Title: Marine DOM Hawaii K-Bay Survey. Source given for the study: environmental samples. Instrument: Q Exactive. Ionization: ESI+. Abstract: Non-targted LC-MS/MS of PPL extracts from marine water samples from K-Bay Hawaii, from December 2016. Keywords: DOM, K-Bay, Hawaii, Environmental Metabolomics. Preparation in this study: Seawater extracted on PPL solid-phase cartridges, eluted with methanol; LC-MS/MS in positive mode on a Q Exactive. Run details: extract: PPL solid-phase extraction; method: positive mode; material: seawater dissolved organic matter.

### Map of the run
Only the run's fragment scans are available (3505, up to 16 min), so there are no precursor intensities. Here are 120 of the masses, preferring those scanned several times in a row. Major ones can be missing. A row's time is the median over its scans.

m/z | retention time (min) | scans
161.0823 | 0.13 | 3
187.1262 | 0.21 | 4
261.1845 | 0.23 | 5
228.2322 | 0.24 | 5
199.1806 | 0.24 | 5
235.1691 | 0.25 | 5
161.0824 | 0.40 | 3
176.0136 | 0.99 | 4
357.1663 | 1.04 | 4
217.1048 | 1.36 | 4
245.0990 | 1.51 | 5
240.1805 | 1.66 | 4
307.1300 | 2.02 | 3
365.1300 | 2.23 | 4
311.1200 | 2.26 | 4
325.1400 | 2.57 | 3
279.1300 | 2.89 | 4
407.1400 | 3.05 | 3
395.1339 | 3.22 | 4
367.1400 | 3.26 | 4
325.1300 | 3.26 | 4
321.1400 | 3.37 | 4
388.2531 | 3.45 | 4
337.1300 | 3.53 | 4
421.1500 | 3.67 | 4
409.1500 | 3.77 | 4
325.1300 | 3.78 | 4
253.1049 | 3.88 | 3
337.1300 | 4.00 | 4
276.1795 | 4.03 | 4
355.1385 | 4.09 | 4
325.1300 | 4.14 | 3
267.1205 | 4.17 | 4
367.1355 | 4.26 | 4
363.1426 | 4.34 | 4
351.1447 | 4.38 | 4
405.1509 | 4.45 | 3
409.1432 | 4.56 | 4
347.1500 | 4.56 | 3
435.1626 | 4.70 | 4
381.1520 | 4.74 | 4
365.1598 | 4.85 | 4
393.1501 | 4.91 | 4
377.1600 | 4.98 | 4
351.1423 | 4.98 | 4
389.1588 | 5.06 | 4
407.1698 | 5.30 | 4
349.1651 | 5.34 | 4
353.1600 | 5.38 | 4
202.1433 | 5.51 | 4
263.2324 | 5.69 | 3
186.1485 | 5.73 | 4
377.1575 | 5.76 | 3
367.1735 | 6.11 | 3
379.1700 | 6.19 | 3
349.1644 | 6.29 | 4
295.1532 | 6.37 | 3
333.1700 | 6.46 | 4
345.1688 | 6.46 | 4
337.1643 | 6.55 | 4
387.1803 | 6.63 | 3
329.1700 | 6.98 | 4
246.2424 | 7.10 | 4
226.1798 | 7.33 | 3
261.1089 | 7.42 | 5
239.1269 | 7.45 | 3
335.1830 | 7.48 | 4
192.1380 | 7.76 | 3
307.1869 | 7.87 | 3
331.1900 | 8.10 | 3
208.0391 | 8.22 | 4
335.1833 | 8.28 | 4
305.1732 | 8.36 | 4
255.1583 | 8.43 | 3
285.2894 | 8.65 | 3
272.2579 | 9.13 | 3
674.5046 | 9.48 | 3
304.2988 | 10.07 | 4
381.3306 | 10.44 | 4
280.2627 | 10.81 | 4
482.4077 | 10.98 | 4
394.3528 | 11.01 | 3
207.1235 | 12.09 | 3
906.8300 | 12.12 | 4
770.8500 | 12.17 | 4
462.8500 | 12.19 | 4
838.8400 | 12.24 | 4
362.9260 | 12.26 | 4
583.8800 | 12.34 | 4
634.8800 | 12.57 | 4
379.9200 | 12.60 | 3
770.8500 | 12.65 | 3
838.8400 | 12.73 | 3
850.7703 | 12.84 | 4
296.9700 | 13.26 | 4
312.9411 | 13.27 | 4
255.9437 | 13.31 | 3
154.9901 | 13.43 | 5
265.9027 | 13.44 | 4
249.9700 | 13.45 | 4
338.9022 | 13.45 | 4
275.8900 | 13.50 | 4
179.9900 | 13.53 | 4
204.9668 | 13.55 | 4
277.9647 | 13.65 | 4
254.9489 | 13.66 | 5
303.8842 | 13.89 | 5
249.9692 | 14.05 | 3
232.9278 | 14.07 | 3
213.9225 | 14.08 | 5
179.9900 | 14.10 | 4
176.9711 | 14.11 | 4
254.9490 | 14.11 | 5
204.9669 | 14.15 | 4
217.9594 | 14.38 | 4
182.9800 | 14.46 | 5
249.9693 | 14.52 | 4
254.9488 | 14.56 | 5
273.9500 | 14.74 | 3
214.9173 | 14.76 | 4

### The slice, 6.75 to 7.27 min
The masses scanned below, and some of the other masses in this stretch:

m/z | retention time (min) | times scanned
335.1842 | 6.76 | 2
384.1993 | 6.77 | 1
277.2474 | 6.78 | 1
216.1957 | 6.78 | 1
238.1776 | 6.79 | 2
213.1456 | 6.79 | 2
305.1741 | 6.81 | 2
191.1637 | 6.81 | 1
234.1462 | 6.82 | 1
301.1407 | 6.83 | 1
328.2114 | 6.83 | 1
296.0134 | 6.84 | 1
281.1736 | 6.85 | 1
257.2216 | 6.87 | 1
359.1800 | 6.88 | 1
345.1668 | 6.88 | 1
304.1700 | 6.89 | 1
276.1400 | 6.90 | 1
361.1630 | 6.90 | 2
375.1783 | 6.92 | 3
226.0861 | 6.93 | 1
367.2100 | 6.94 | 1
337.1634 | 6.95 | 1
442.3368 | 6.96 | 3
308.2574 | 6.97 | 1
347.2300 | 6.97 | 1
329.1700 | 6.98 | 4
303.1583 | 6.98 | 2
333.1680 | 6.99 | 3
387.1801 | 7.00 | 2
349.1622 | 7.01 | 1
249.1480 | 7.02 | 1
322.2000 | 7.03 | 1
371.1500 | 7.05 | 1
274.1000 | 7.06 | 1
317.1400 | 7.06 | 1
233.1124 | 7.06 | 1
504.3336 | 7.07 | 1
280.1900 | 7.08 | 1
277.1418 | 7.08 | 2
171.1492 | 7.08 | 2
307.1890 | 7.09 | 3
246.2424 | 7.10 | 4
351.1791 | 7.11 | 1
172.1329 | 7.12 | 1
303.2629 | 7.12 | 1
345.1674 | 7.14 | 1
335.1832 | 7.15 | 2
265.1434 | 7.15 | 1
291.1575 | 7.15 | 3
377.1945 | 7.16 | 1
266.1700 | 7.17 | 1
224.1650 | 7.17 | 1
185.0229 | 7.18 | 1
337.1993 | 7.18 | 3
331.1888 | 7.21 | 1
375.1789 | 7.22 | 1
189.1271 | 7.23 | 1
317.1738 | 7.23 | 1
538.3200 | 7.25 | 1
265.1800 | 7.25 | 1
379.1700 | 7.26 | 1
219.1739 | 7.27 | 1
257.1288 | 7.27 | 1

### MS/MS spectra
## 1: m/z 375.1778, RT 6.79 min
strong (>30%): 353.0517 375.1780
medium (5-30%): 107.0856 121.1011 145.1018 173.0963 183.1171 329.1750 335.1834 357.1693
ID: C21H27O6+; most likely C21H26O6 as [M+H]+. No structure assigned. This scan alone may not settle the call.
Assigned peaks:
  375.1780 = precursor
  357.1693 = C21H25O5+ loss of H2O
  329.1750 = C20H25O4+ loss of CH2O2
  183.1171 = C14H15+
  173.0963 = C12H13O+
  145.1018 = C11H13+
  121.1011 = C9H13+
  107.0856 = C8H11+

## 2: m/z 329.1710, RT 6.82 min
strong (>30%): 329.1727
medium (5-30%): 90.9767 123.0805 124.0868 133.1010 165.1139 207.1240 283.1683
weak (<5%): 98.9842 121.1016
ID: Tentative composition C18H26NaO4+. This scan alone may not settle the call.
Assigned peaks:
  329.1727 = precursor
  283.1683 = C17H24NaO2+ loss of CH2O2
  133.1010 = C10H13+
  123.0805 = C8H11O+
  121.1016 = C9H13+

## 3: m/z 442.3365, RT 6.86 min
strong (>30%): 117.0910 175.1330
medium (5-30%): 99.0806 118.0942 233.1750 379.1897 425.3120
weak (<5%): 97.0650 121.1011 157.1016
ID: [M+NH4]+ of C21H44O8, probably PPG (7), CC(O)COC(C)COC(C)COC(C)COC(C)COC(C)COC(C)CO.
Assigned peaks:
  425.3120 = C21H45O8+ loss of NH3
  233.1750 = C12H25O4+
  175.1330 = C9H19O3+
  157.1016 = C12H13+
  121.1011 = C9H13+
  117.0910 = C6H13O2+
  99.0806 = C6H11O+
  97.0650 = C6H9O+
Possible structures for C21H44O8 [M+NH4]+ (probability):
  72% PPG (7), CC(O)COC(C)COC(C)COC(C)COC(C)COC(C)COC(C)CO
  4% CC(O)COCC(C)OCC(C)OCC(C)OCC(C)OCC(C)OCC(C)O
  24% something else

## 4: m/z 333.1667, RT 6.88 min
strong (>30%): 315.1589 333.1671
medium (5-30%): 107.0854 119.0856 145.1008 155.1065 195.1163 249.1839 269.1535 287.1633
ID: Tentative composition C17H26NaO5+.
Assigned peaks:
  333.1671 = precursor
  315.1589 = C17H24NaO4+ loss of H2O
  287.1633 = C16H24NaO3+ loss of CH2O2
  195.1163 = C15H15+
  155.1065 = C9H15O2+
  145.1008 = C11H13+
  119.0856 = C9H11+
  107.0854 = C8H11+

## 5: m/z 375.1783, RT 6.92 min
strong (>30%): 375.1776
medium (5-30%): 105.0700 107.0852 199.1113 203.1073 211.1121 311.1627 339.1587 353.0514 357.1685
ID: The ion is C19H28NaO6+. Another ion of the same compound would help confirm this.
Assigned peaks:
  375.1776 = precursor
  357.1685 = C19H26NaO5+ loss of H2O
  311.1627 = C18H24NaO3+ loss of CH2O2 + H2O
  203.1073 = C13H15O2+
  199.1113 = C14H15O+
  107.0852 = C8H11+
  105.0700 = C8H9+

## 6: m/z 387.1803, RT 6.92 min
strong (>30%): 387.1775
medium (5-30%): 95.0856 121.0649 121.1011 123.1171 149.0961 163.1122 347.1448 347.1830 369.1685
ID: Tentative composition C22H27O6+.
Assigned peaks:
  387.1775 = precursor
  369.1685 = C22H25O5+ loss of H2O
  163.1122 = C11H15O+
  149.0961 = C10H13O+
  123.1171 = C9H15+
  121.1011 = C9H13+
  121.0649 = C8H9O+
  95.0856 = C7H11+

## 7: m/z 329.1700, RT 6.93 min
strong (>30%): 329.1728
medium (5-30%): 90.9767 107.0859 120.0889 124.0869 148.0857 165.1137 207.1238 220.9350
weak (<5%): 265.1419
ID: Tentative composition C18H26NaO4+. This scan alone may not settle the call.
Assigned peaks:
  329.1728 = precursor
  107.0859 = C8H11+

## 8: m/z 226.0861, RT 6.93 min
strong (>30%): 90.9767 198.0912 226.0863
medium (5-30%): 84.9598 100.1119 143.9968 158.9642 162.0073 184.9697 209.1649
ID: Tentative composition C14H12NO2+. Much of the strong signal is not assigned to this ion.

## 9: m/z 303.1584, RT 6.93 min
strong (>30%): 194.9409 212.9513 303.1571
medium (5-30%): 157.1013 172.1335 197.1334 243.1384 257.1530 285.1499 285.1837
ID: Tentative composition C18H23O4+.
Assigned peaks:
  303.1571 = precursor
  285.1499 = C18H21O3+ loss of H2O
  257.1530 = C17H21O2+ loss of CH2O2
  243.1384 = C16H19O2+ loss of C2H4O2
  197.1334 = C15H17+
  157.1013 = C12H13+

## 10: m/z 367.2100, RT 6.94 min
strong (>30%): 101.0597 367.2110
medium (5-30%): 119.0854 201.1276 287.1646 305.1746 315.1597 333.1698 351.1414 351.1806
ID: Tentative composition C20H31O6+. The call may need more than this one scan.
Assigned peaks:
  367.2110 = precursor
  351.1806 = C19H27O6+ loss of CH4
  333.1698 = C19H25O5+
  315.1597 = C19H23O4+
  305.1746 = C18H25O4+ loss of C2H6O2
  287.1646 = C18H23O3+
  201.1276 = C14H17O+
  119.0854 = C9H11+
  101.0597 = C5H9O2+

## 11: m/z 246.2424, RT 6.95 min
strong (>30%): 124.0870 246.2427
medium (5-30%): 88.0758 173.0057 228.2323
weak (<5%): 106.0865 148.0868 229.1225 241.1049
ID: The ion is C14H32NO2+.

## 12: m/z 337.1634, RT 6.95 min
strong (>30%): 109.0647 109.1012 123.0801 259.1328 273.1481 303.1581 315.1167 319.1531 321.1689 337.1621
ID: C18H25O6+; most likely C18H24O6 as [M+H]+. No structure assigned.
Assigned peaks:
  337.1621 = precursor
  319.1531 = C18H23O5+ loss of H2O
  273.1481 = C17H21O3+ loss of CH2O2 + H2O
  259.1328 = C16H19O3+ loss of C2H6O3
  123.0801 = C8H11O+
  109.1012 = C8H13+
  109.0647 = C7H9O+

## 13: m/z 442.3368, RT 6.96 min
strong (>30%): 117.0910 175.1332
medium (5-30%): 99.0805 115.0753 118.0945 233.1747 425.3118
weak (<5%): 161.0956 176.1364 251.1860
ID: [M+NH4]+ of C21H44O8, probably PPG (7), CC(O)COC(C)COC(C)COC(C)COC(C)COC(C)COC(C)CO.
Assigned peaks:
  425.3118 = C21H45O8+ loss of NH3
  233.1747 = C12H25O4+
  175.1332 = C9H19O3+
  117.0910 = C6H13O2+
  115.0753 = C6H11O2+
  99.0805 = C6H11O+
Possible structures for C21H44O8 [M+NH4]+ (probability):
  75% PPG (7), CC(O)COC(C)COC(C)COC(C)COC(C)COC(C)COC(C)CO
  4% CC(O)COCC(C)OCC(C)OCC(C)OCC(C)OCC(C)OCC(C)O
  21% something else

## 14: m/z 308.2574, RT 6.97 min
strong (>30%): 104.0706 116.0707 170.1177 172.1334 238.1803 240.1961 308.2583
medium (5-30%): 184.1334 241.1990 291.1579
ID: Tentative composition C19H34NO2+.
Assigned peaks:
  308.2583 = precursor
  240.1961 = C14H26NO2+ loss of C5H8
  238.1803 = C14H24NO2+ loss of C5H10
  184.1334 = C10H18NO2+
  172.1334 = C9H18NO2+
  170.1177 = C9H16NO2+
  116.0707 = C5H10NO2+
  104.0706 = C4H10NO2+

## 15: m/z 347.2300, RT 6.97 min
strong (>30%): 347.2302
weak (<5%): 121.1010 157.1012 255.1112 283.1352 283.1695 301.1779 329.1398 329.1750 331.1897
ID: Low-mass fragments fit 121.1010 C9H13+.

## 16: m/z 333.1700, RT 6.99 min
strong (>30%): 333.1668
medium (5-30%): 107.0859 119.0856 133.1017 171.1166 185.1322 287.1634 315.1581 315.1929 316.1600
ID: Neutral losses: CH2O2 to 287.1634, C6H10O5 to 171.1166. Low-mass fragments fit 171.1166 C13H15+, 133.1017 C10H13+, 119.0856 C9H11+, 107.0859 C8H11+.

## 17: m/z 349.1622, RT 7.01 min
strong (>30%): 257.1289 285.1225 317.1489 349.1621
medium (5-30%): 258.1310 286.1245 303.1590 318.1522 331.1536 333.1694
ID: C19H25O6+; most likely C19H24O6 as [M+H]+. No structure assigned. Much of the strong signal is not assigned to this ion.

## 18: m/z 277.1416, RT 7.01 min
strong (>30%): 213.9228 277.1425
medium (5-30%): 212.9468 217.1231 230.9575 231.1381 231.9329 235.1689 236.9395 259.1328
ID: Tentative composition C16H21O4+. This scan alone may not settle the call. Much of the strong signal is not assigned to this ion.

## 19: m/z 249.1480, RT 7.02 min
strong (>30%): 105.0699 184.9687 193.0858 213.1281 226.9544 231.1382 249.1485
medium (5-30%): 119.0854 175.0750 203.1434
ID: C15H21O3+; most likely C15H20O3 as [M+H]+. No structure assigned.
Assigned peaks:
  249.1485 = precursor
  231.1382 = C15H19O2+ loss of H2O
  213.1281 = C15H17O+ loss of 2 H2O
  203.1434 = C14H19O+ loss of CH2O2
  193.0858 = C11H13O3+ loss of C4H8
  175.0750 = C11H11O2+ loss of C4H10O
  119.0854 = C9H11+
  105.0699 = C8H9+

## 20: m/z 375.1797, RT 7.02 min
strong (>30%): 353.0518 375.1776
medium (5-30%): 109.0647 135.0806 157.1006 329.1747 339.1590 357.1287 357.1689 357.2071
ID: C21H27O6+; most likely C21H26O6 as [M+H]+. No structure assigned.
Assigned peaks:
  375.1776 = precursor
  357.1689 = C21H25O5+ loss of H2O
  339.1590 = C21H23O4+ loss of 2 H2O
  329.1747 = C20H25O4+ loss of CH2O2
  157.1006 = C12H13+
  135.0806 = C9H11O+
  109.0647 = C7H9O+
Possible structures for C21H26O6 [M+H]+ (probability):
  18% 2-Desmethylquassin, COC1=C(C)C2CC(=O)OC3CC4C(C)C=C(O)C(=O)C4(C)C(C1=O)C32C
  13% CC12CC(C=O)C(=O)C=C1CCC1C2C(=O)CC2(C)C1CCC2(O)C(=O)O
  69% something else

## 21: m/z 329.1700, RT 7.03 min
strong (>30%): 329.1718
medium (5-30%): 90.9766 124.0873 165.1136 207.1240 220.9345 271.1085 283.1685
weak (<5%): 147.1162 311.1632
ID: Tentative composition C18H26NaO4+. This scan alone may not settle the call.

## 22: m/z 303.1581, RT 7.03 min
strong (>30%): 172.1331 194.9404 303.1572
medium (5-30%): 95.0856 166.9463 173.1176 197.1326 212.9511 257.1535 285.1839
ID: The ion is C18H23O4+. This scan alone may not settle the call.
Assigned peaks:
  303.1572 = precursor
  257.1535 = C17H21O2+ loss of CH2O2
  197.1326 = C15H17+
  173.1176 = C9H17O3+
  95.0856 = C7H11+

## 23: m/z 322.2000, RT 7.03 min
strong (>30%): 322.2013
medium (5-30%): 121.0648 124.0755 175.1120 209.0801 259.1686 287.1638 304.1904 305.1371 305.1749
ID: Tentative composition C18H28NO4+.
Assigned peaks:
  322.2013 = precursor
  305.1749 = C18H25O4+ loss of NH3
  304.1904 = C18H26NO3+ loss of H2O
  287.1638 = C18H23O3+ loss of H2O + NH3
  259.1686 = C17H23O2+ loss of CH5NO2
  209.0801 = C11H13O4+
  175.1120 = C12H15O+
  124.0755 = C7H10NO+
  121.0648 = C8H9O+

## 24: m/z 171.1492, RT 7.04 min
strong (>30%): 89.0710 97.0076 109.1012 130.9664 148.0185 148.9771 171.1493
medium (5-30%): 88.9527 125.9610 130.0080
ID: C9H19N2O+; most likely C9H18N2O as [M+H]+. No structure assigned. Much of the strong signal is not assigned to this ion.

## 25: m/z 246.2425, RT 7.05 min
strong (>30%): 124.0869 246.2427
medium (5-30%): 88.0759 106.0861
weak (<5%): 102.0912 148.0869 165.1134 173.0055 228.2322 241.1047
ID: The ion is C14H32NO2+.

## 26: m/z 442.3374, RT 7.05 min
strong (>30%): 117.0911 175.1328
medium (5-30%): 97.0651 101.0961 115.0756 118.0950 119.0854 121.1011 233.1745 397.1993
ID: [M+NH4]+ of C21H44O8, probably PPG (7), CC(O)COC(C)COC(C)COC(C)COC(C)COC(C)COC(C)CO.
Assigned peaks:
  233.1745 = C12H25O4+
  175.1328 = C9H19O3+
  121.1011 = C9H13+
  119.0854 = C9H11+
  117.0911 = C6H13O2+
  115.0756 = C6H11O2+
  101.0961 = C6H13O+
  97.0651 = C6H9O+
Possible structures for C21H44O8 [M+NH4]+ (probability):
  72% PPG (7), CC(O)COC(C)COC(C)COC(C)COC(C)COC(C)COC(C)CO
  4% CC(O)COCC(C)OCC(C)OCC(C)OCC(C)OCC(C)OCC(C)O
  24% something else

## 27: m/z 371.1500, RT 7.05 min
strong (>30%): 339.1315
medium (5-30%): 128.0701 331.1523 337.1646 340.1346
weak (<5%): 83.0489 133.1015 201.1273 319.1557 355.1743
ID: Tentative composition C21H23O6+. The call may need more than this one scan. Much of the strong signal is not assigned to this ion.

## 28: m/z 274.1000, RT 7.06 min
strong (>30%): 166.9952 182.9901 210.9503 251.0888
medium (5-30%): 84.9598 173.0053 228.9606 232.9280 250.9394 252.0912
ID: No confident match or formula.

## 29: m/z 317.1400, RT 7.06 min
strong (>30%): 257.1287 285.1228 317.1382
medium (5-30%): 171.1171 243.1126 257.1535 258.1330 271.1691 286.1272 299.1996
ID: Low-mass fragments fit 171.1171 C13H15+.

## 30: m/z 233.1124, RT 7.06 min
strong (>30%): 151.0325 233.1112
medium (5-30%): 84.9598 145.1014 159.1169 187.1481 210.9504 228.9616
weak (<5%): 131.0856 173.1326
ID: C13H17N2S+; most likely C13H16N2S as [M+H]+. No structure assigned.
Assigned peaks:
  233.1112 = precursor
  173.1326 = C13H17+ loss of N2S
  159.1169 = C12H15+ loss of CH2N2S
  151.0325 = C7H7N2S+ loss of C6H10
  145.1014 = C11H13+ loss of C2H4N2S
  131.0856 = C10H11+

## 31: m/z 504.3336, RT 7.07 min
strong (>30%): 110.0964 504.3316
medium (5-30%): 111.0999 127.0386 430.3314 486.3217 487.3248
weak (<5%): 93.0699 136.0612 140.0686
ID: C29H46NO6+; most likely C29H45NO6 as [M+H]+. No structure assigned. This scan alone may not settle the call.
Assigned peaks:
  504.3316 = precursor
  486.3217 = C29H44NO5+ loss of H2O
  430.3314 = C27H44NO3+ loss of C2H2O3
  127.0386 = C6H7O3+
  110.0964 = C7H12N+

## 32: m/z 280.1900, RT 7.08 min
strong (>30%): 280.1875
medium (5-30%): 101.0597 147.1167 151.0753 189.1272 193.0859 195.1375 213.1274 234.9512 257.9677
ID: Neutral losses: C3H9NO2 to 189.1272. Low-mass fragments fit 147.1167 C11H15+.

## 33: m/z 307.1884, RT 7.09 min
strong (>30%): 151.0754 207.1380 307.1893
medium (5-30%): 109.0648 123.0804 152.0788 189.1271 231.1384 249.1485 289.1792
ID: The ion is C18H27O4+.
Assigned peaks:
  307.1893 = precursor
  289.1792 = C18H25O3+ loss of H2O
  249.1485 = C15H21O3+ loss of C3H6O
  231.1384 = C15H19O2+ loss of C3H8O2
  207.1380 = C13H19O2+
  189.1271 = C13H17O+
  151.0754 = C9H11O2+
  123.0804 = C8H11O+
  109.0648 = C7H9O+

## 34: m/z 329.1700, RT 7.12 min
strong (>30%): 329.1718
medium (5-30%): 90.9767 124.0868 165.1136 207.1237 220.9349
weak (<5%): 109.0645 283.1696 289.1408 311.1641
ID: Tentative composition C18H26NaO4+. Another ion of the same compound would help confirm this.
Assigned peaks:
  329.1718 = precursor
  311.1641 = C18H24NaO3+ loss of H2O
  289.1408 = C15H22NaO4+ loss of C3H4
  109.0645 = C7H9O+

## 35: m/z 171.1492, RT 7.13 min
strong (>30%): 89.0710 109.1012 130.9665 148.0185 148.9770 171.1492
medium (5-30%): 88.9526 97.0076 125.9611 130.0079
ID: The ion is C9H19N2O+. This scan alone may not settle the call. Much of the strong signal is not assigned to this ion.

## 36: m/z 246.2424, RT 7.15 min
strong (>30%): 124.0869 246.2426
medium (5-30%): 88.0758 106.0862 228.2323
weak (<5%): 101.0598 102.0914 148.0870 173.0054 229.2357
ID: The ion is C14H32NO2+.

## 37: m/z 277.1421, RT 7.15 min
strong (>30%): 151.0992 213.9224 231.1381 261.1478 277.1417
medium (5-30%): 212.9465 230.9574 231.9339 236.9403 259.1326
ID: The ion is C16H21O4+. This scan alone may not settle the call. Much of the strong signal is not assigned to this ion.

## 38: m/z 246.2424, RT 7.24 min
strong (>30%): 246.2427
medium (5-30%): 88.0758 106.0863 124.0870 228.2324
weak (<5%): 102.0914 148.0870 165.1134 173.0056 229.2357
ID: The ion is C14H32NO2+.

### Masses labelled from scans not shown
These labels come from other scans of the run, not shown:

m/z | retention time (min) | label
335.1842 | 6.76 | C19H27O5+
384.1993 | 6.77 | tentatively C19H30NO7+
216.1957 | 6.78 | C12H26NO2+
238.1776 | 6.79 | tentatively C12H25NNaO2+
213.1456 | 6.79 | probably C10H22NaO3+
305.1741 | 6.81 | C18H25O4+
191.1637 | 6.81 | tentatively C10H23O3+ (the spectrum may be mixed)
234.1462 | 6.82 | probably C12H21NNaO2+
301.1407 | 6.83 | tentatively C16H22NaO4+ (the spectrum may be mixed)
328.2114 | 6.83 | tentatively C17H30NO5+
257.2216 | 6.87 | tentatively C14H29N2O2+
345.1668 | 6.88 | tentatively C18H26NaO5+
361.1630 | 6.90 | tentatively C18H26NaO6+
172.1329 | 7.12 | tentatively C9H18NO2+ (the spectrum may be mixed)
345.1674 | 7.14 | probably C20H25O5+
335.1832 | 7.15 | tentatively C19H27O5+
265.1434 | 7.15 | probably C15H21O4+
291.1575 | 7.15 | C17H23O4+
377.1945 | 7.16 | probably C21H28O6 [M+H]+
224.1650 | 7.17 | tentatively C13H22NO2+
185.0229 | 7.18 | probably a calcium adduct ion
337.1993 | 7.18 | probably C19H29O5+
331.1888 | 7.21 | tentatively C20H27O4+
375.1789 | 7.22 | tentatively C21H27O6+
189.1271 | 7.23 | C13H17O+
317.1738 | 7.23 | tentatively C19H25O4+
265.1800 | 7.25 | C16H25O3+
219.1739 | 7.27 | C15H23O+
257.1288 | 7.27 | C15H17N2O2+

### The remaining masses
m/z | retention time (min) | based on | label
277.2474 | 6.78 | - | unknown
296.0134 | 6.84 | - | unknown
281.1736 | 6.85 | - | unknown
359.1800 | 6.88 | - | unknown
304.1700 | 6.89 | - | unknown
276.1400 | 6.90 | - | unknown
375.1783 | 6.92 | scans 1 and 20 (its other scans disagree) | probably C21H26O6 [M+H]+
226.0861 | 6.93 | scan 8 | tentatively C14H12NO2+ (the spectrum may be mixed)
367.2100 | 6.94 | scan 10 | tentatively C20H31O6+
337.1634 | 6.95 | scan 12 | probably C18H24O6 [M+H]+
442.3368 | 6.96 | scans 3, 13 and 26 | likely PPG (7), C21H44O8 [M+NH4]+, usually a lab contaminant
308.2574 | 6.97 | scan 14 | tentatively C19H34NO2+
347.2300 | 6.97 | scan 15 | unknown
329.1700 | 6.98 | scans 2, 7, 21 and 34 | tentatively C18H26NaO4+
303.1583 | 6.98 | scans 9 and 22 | tentatively C18H23O4+
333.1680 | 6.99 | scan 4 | tentatively C17H26NaO5+
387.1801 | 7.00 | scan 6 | tentatively C22H27O6+
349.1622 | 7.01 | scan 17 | probably C19H24O6 [M+H]+ (the spectrum may be mixed)
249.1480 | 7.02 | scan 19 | probably C15H20O3 [M+H]+
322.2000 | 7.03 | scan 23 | tentatively C18H28NO4+
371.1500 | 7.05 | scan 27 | tentatively C21H23O6+ (the spectrum may be mixed)
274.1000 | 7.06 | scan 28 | unknown
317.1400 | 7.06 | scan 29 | unknown
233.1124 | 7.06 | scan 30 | probably C13H16N2S [M+H]+
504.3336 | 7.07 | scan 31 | probably C29H45NO6 [M+H]+
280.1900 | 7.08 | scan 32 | unknown
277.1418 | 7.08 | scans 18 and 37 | tentatively C16H21O4+ (the spectrum may be mixed)
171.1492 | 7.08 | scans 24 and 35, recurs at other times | probably C9H18N2O [M+H]+ (the spectrum may be mixed) (perhaps background, or a peak's tail)
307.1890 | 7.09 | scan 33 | C18H27O4+
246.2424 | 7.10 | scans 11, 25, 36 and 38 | probably C14H32NO2+
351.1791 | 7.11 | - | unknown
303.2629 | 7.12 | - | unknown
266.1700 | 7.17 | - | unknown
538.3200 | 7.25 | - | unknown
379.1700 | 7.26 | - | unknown